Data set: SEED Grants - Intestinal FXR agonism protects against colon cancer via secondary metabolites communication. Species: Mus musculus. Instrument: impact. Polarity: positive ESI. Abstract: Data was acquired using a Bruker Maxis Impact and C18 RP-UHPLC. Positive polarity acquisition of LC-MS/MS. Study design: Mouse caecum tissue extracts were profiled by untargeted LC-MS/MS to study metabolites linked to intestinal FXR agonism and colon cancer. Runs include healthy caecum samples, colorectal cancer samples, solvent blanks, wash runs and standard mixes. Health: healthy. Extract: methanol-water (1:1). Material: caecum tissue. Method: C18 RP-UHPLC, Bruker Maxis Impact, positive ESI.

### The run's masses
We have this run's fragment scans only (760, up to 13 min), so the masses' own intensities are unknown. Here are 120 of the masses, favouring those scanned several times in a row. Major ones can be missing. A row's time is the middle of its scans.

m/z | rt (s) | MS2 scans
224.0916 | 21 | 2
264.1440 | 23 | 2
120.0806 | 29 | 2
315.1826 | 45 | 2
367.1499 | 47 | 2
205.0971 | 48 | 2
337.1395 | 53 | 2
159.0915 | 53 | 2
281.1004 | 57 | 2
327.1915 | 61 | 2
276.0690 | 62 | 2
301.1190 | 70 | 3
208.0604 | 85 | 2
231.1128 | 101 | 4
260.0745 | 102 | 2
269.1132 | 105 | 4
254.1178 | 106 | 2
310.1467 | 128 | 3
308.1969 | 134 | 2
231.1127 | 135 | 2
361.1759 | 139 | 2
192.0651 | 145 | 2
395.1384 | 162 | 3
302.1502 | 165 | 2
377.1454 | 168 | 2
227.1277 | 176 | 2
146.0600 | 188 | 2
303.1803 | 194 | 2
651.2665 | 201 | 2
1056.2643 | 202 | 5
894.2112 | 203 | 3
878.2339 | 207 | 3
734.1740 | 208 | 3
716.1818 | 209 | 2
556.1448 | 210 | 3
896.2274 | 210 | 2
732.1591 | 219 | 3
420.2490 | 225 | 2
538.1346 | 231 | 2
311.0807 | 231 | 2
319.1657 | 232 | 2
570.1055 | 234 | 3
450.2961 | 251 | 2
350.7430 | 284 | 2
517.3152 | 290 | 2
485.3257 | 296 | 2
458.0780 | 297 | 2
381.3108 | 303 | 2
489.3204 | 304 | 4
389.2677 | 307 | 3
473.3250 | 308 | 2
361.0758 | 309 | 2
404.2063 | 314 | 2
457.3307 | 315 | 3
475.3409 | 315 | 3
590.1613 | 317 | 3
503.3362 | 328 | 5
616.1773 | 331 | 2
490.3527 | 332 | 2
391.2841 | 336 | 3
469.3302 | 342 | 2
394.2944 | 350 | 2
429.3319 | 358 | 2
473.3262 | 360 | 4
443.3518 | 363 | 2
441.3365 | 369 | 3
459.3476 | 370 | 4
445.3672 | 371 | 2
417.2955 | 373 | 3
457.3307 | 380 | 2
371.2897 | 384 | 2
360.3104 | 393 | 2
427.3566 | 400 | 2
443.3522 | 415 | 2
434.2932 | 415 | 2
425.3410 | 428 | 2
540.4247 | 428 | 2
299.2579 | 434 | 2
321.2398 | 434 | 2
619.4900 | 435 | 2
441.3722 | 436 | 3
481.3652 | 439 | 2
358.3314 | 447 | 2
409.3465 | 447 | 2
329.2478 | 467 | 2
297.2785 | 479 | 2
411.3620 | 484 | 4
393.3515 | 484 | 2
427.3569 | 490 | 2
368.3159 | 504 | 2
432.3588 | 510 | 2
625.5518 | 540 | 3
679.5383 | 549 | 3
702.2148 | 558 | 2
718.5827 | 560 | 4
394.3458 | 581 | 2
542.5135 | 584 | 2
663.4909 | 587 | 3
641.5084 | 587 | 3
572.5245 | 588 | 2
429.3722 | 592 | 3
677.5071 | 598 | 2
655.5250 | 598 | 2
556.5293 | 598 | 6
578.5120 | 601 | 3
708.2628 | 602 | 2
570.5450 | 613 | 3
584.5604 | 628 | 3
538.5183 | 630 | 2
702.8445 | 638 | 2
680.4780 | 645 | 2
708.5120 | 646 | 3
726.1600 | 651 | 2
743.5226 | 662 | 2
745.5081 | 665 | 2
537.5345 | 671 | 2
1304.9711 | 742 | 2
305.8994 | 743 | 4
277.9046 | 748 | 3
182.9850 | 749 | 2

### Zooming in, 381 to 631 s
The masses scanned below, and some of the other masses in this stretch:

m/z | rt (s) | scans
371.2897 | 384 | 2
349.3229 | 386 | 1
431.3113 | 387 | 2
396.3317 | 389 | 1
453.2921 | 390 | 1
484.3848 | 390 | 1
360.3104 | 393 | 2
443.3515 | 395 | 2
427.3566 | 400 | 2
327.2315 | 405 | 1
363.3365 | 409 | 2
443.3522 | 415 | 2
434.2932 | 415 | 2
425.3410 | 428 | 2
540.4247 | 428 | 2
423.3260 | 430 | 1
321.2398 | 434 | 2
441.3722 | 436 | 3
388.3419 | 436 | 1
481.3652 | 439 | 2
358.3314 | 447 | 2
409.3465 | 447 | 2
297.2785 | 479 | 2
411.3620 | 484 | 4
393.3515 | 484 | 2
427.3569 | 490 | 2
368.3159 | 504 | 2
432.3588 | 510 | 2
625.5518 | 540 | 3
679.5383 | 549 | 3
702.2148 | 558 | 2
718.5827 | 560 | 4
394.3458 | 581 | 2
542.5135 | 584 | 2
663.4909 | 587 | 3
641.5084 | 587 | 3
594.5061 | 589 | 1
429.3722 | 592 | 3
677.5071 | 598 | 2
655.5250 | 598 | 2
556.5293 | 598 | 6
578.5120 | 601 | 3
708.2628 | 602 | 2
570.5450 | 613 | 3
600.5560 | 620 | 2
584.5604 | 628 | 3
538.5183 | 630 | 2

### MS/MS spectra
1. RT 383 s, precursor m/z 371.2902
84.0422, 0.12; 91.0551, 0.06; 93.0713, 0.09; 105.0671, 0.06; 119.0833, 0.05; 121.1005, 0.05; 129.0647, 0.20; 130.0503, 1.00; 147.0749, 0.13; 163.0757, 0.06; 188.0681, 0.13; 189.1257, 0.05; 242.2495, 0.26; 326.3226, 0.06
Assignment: The ion is C20H39N2O4+. Estimated probability 0.98.
Fragment ions:
- 163.0757 C10H11O2+
- 130.0503 C5H8NO3+
- 129.0647 C5H9N2O2+
- 121.1005 C9H13+
- 91.0551 C7H7+

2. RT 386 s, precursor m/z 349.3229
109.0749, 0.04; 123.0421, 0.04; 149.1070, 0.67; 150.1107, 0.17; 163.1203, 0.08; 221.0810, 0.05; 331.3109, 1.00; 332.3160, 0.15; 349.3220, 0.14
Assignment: Neutral losses: H2O to 331.3109. Low-mass fragments fit 149.1070 C9H13N2+.

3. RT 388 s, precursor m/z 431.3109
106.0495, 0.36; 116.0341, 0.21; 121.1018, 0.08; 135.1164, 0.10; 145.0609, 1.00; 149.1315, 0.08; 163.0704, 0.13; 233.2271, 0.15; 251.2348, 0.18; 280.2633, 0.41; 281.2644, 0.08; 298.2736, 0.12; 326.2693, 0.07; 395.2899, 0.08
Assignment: Tentatively N-3-hydroxy-13-methyl-hexadecanoyl glycyl-serine, CC(C)CCCCCCCCCCCC(O)CC(=O)NCC(=O)NC(CO)C(=O)O or a related isomer (C22H42N2O6, [M+H]+). Estimated probability 0.64. Likely class: Carboxylic acids and derivatives.
Fragment ions:
- 395.2899 C22H39N2O4+ (2 H2O lost)
- 326.2693 C19H36NO3+ (C3H7NO3 lost)
- 298.2736 C18H36NO2+ (C4H7NO4 lost)
- 280.2633 C18H34NO+ (C4H9NO5 lost)
- 163.0704 C5H11N2O4+
- 149.1315 C11H17+
- 145.0609 C5H9N2O3+
- 135.1164 C10H15+
- 121.1018 C9H13+
- 116.0341 C4H6NO3+
- 106.0495 C3H8NO3+

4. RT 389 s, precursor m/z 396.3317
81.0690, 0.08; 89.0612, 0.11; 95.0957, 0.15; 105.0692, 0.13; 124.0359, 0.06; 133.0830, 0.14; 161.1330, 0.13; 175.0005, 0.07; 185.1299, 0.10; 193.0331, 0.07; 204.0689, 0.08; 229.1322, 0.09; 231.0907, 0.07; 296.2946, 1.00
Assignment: Ion formula probably C20H46NO6+. The call may need more than this one scan. Estimated probability 0.56.
Fragment ions:
- 296.2946 C19H38NO+
- 161.1330 C12H17+
- 105.0692 C8H9+
- 81.0690 C6H9+

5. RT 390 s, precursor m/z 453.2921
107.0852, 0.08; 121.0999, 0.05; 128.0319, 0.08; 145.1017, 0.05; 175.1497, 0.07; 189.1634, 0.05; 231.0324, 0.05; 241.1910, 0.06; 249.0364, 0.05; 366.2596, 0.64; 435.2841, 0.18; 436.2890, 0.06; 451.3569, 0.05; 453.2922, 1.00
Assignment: Appears at about the same time as scan 3, and together they fit one molecule, C22H42N2O6, as [M+H]+ there and [M+Na]+ here. Tentatively N-3-hydroxy-13-methyl-hexadecanoyl glycyl-serine, CC(C)CCCCCCCCCCCC(O)CC(=O)NCC(=O)NC(CO)C(=O)O or a related isomer (C22H42N2O6, [M+Na]+). Estimated probability 0.53. Likely class: Carboxylic acids and derivatives. This ion alone may not settle the call.
Fragment ions:
- 453.2922 C22H42N2NaO6+ precursor
- 435.2841 C22H40N2NaO5+ (H2O lost)
- 366.2596 C19H37NNaO4+ (C3H5NO2 lost)
- 241.1910 C13H25N2O2+
- 189.1634 C14H21+
- 145.1017 C11H13+
- 128.0319 C3H7NNaO3+
- 107.0852 C8H11+

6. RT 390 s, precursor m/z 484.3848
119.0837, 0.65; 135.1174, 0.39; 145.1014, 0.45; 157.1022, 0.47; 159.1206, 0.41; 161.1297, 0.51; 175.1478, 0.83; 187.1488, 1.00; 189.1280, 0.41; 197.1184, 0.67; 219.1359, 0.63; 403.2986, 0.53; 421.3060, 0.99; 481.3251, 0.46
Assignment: Low-mass fragments fit 145.1014 C11H13+.

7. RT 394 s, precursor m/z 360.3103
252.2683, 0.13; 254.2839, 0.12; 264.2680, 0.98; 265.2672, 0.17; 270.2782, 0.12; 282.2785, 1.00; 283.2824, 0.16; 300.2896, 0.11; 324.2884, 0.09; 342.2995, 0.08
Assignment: The ion is C20H42NO4+. Estimated probability 1.00.
Fragment ions:
- 342.2995 C20H40NO3+ (H2O lost)
- 324.2884 C20H38NO2+ (2 H2O lost)
- 300.2896 C18H38NO2+ (C2H4O2 lost)
- 282.2785 C18H36NO+ (C2H6O3 lost)
- 270.2782 C17H36NO+ (C3H6O3 lost)
- 264.2680 C18H34N+
- 254.2839 C17H36N+ (C3H6O4 lost)
- 252.2683 C17H34N+ (C3H8O4 lost)

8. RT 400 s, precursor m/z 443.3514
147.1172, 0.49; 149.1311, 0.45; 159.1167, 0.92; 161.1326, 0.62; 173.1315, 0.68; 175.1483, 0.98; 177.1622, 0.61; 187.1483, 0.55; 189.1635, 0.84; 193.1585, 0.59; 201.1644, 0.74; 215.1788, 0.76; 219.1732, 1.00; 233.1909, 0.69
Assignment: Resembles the [M+H]+ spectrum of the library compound (C=C(C)C1CCC2(C(=O)O)CCC3(C)C(CCC4C5(C)CCC(=O)C(C)(C)C5C(O)CC43C)C12, m/z 471.3469); the precursor differs by -CO. So [M+H]+ of C29H46O3. The scaffold is a hypothesis.
Fragment ions:
- 219.1732 C15H23O+
- 215.1788 C16H23+
- 201.1644 C15H21+
- 193.1585 C13H21O+
- 189.1635 C14H21+
- 187.1483 C14H19+
- 175.1483 C13H19+
- 173.1315 C13H17+
- 161.1326 C12H17+
- 159.1167 C12H15+
- 147.1172 C11H15+

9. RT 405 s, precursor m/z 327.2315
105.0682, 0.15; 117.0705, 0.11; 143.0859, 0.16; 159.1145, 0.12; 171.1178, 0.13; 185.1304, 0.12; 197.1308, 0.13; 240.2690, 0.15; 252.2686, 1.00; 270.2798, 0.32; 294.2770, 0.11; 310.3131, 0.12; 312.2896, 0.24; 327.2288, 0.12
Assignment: Ion formula probably C22H31O2+. Some main peaks are unassigned, so the spectrum may be mixed.

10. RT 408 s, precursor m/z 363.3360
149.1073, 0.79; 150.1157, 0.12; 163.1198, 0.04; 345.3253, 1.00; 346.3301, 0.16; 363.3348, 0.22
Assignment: Likely formula C23H42N2O ([M+H]+, ion C23H43N2O+). Estimated probability 0.92.
Fragment ions:
- 363.3348 C23H43N2O+ precursor
- 345.3253 C23H41N2+ (H2O lost)
- 150.1157 C9H14N2+•
- 149.1073 C9H13N2+

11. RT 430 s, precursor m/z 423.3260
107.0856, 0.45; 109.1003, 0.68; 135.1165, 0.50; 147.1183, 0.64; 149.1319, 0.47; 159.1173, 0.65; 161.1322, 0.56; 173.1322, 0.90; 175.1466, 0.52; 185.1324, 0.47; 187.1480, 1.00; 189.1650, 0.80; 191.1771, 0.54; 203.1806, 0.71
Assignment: The ion is C29H43O2+. Possibly formed in the source. Estimated probability 0.92.
Fragment ions:
- 187.1480 C14H19+
- 185.1324 C14H17+
- 173.1322 C13H17+
- 161.1322 C12H17+
- 159.1173 C12H15+
- 149.1319 C11H17+
- 135.1165 C10H15+
- 109.1003 C8H13+
- 107.0856 C8H11+

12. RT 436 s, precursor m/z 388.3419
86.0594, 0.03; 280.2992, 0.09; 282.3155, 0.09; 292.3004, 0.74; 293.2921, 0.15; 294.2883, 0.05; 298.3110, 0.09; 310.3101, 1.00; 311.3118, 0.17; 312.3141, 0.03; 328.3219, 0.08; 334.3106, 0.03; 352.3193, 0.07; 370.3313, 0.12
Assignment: Likely formula C22H45NO4 ([M+H]+, ion C22H46NO4+). Estimated probability 0.96.
Fragment ions:
- 370.3313 C22H44NO3+ (H2O lost)
- 352.3193 C22H42NO2+ (2 H2O lost)
- 328.3219 C20H42NO2+ (C2H4O2 lost)
- 310.3101 C20H40NO+ (C2H6O3 lost)
- 298.3110 C19H40NO+ (C3H6O3 lost)
- 292.3004 C20H38N+
- 282.3155 C19H40N+ (C3H6O4 lost)
- 280.2992 C19H38N+ (C3H8O4 lost)

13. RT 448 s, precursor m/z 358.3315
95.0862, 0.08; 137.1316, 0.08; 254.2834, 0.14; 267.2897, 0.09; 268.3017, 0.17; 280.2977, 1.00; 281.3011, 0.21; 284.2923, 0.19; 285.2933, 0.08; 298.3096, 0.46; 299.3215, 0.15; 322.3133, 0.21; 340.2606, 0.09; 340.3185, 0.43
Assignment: The ion is C21H44NO3+.

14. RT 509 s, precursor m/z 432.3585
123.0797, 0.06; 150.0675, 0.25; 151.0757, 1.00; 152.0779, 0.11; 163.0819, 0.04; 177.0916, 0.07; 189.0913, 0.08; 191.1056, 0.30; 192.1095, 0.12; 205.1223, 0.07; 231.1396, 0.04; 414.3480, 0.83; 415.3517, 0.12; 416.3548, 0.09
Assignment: Best formula C26H45N3O2 as [M+H]+; not identified further.
Fragment ions:
- 414.3480 C26H44N3O+ (H2O lost)
- 205.1223 C13H17O2+
- 191.1056 C12H15O2+
- 189.0913 C12H13O2+
- 177.0916 C11H13O2+
- 151.0757 C9H11O2+
- 150.0675 C9H10O2+•
- 123.0797 C8H11O+

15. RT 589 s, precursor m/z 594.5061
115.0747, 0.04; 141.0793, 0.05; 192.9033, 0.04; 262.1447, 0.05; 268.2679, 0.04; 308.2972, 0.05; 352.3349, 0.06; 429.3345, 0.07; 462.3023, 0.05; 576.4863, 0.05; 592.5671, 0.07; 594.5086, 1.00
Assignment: The ion is C34H69NNaO5+. This ion alone may not settle the call.

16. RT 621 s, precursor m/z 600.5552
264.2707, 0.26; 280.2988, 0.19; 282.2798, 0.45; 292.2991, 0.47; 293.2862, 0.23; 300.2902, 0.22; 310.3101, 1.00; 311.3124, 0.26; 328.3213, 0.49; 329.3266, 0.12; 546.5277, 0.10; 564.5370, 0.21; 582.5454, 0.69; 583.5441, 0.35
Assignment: Likely formula C36H73NO5 ([M+H]+, ion C36H74NO5+). Estimated probability 0.96. Likely class: Sphingolipids.
Fragment ions:
- 582.5454 C36H72NO4+ (H2O lost)
- 328.3213 C20H42NO2+
- 310.3101 C20H40NO+
- 300.2902 C18H38NO2+
- 292.2991 C20H38N+
- 282.2798 C18H36NO+
- 280.2988 C19H38N+

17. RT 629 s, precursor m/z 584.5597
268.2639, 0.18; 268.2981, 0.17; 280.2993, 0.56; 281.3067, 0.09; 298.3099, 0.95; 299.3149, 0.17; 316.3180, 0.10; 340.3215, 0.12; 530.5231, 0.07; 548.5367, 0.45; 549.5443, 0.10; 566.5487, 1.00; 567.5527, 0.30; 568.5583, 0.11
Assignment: Likely formula C36H73NO4 ([M+H]+, ion C36H74NO4+). Estimated probability 0.97. Likely class: Sphingolipids.
Fragment ions:
- 566.5487 C36H72NO3+ (H2O lost)
- 340.3215 C21H42NO2+
- 298.3099 C19H40NO+
- 280.2993 C19H38N+
- 268.2639 C17H34NO+

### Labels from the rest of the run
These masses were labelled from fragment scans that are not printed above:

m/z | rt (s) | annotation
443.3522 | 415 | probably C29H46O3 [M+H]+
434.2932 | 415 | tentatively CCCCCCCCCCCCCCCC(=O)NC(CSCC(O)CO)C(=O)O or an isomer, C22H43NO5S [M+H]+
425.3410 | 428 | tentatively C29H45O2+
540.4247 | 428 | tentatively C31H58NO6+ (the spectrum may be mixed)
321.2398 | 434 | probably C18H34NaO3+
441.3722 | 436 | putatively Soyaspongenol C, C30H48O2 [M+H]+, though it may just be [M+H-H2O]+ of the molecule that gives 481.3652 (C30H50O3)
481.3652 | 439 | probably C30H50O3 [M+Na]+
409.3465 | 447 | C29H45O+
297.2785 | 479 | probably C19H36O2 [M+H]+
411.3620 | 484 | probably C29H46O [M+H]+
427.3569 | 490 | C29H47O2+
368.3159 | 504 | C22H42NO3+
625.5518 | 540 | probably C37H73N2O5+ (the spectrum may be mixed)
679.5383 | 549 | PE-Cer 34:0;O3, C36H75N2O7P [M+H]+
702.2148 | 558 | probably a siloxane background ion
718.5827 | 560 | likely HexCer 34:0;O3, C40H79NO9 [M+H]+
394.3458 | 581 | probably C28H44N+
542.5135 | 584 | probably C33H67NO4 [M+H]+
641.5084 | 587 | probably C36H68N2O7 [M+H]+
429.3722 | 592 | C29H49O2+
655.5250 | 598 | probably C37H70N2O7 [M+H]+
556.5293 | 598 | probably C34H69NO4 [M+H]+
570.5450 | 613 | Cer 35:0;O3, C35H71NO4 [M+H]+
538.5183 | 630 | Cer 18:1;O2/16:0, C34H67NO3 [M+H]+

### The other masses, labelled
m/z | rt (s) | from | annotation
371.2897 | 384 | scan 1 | C20H39N2O4+
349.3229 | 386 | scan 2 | unassigned
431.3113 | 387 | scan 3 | tentatively N-3-hydroxy-13-methyl-hexadecanoyl glycyl-serine or an isomer, C22H42N2O6 [M+H]+
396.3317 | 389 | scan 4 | tentatively C20H46NO6+
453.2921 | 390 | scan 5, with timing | probably [M+Na]+ of the molecule that gives 431.3113 (C22H42N2O6)
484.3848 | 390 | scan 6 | unassigned
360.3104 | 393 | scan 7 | C20H42NO4+
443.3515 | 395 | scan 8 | probably C29H46O3 [M+H]+
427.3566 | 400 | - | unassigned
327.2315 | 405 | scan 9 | tentatively C22H31O2+ (the spectrum may be mixed)
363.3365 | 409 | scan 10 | probably C23H42N2O [M+H]+
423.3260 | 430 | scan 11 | probably C29H43O2+
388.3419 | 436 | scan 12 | probably C22H45NO4 [M+H]+
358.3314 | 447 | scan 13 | probably C21H44NO3+
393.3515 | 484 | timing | probably [M+H-H2O]+ of the molecule that gives 411.3620 (C29H46O)
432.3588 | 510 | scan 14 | probably C26H45N3O2 [M+H]+
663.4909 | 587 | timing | probably [M+Na]+ of the molecule that gives 641.5084 (C36H68N2O7)
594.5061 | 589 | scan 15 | probably C34H69NNaO5+
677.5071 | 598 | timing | probably [M+Na]+ of the molecule that gives 655.5250 (C37H70N2O7)
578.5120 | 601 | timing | probably [M+Na]+ of the molecule that gives 556.5293 (C34H69NO4)
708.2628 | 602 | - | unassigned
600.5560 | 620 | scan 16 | probably C36H73NO5 [M+H]+
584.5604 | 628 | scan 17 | probably C36H73NO4 [M+H]+

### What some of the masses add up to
- At 387 s, 2 masses probably come from one molecule, tentatively N-3-hydroxy-13-methyl-hexadecanoyl glycyl-serine or an isomer (C22H42N2O6): 431.3113 [M+H]+ and 453.2921 [M+Na]+.
- At 484 s, 2 masses probably come from one molecule, C29H46O: 411.3620 [M+H]+ and 393.3515 [M+H-H2O]+.
- At 587 s, 2 masses probably come from one molecule, C36H68N2O7: 641.5084 [M+H]+ and 663.4909 [M+Na]+.
- At 598 s, 2 masses probably come from one molecule, C37H70N2O7: 655.5250 [M+H]+ and 677.5071 [M+Na]+.
- At 598 s, 2 masses probably come from one molecule, C34H69NO4: 556.5293 [M+H]+ and 578.5120 [M+Na]+.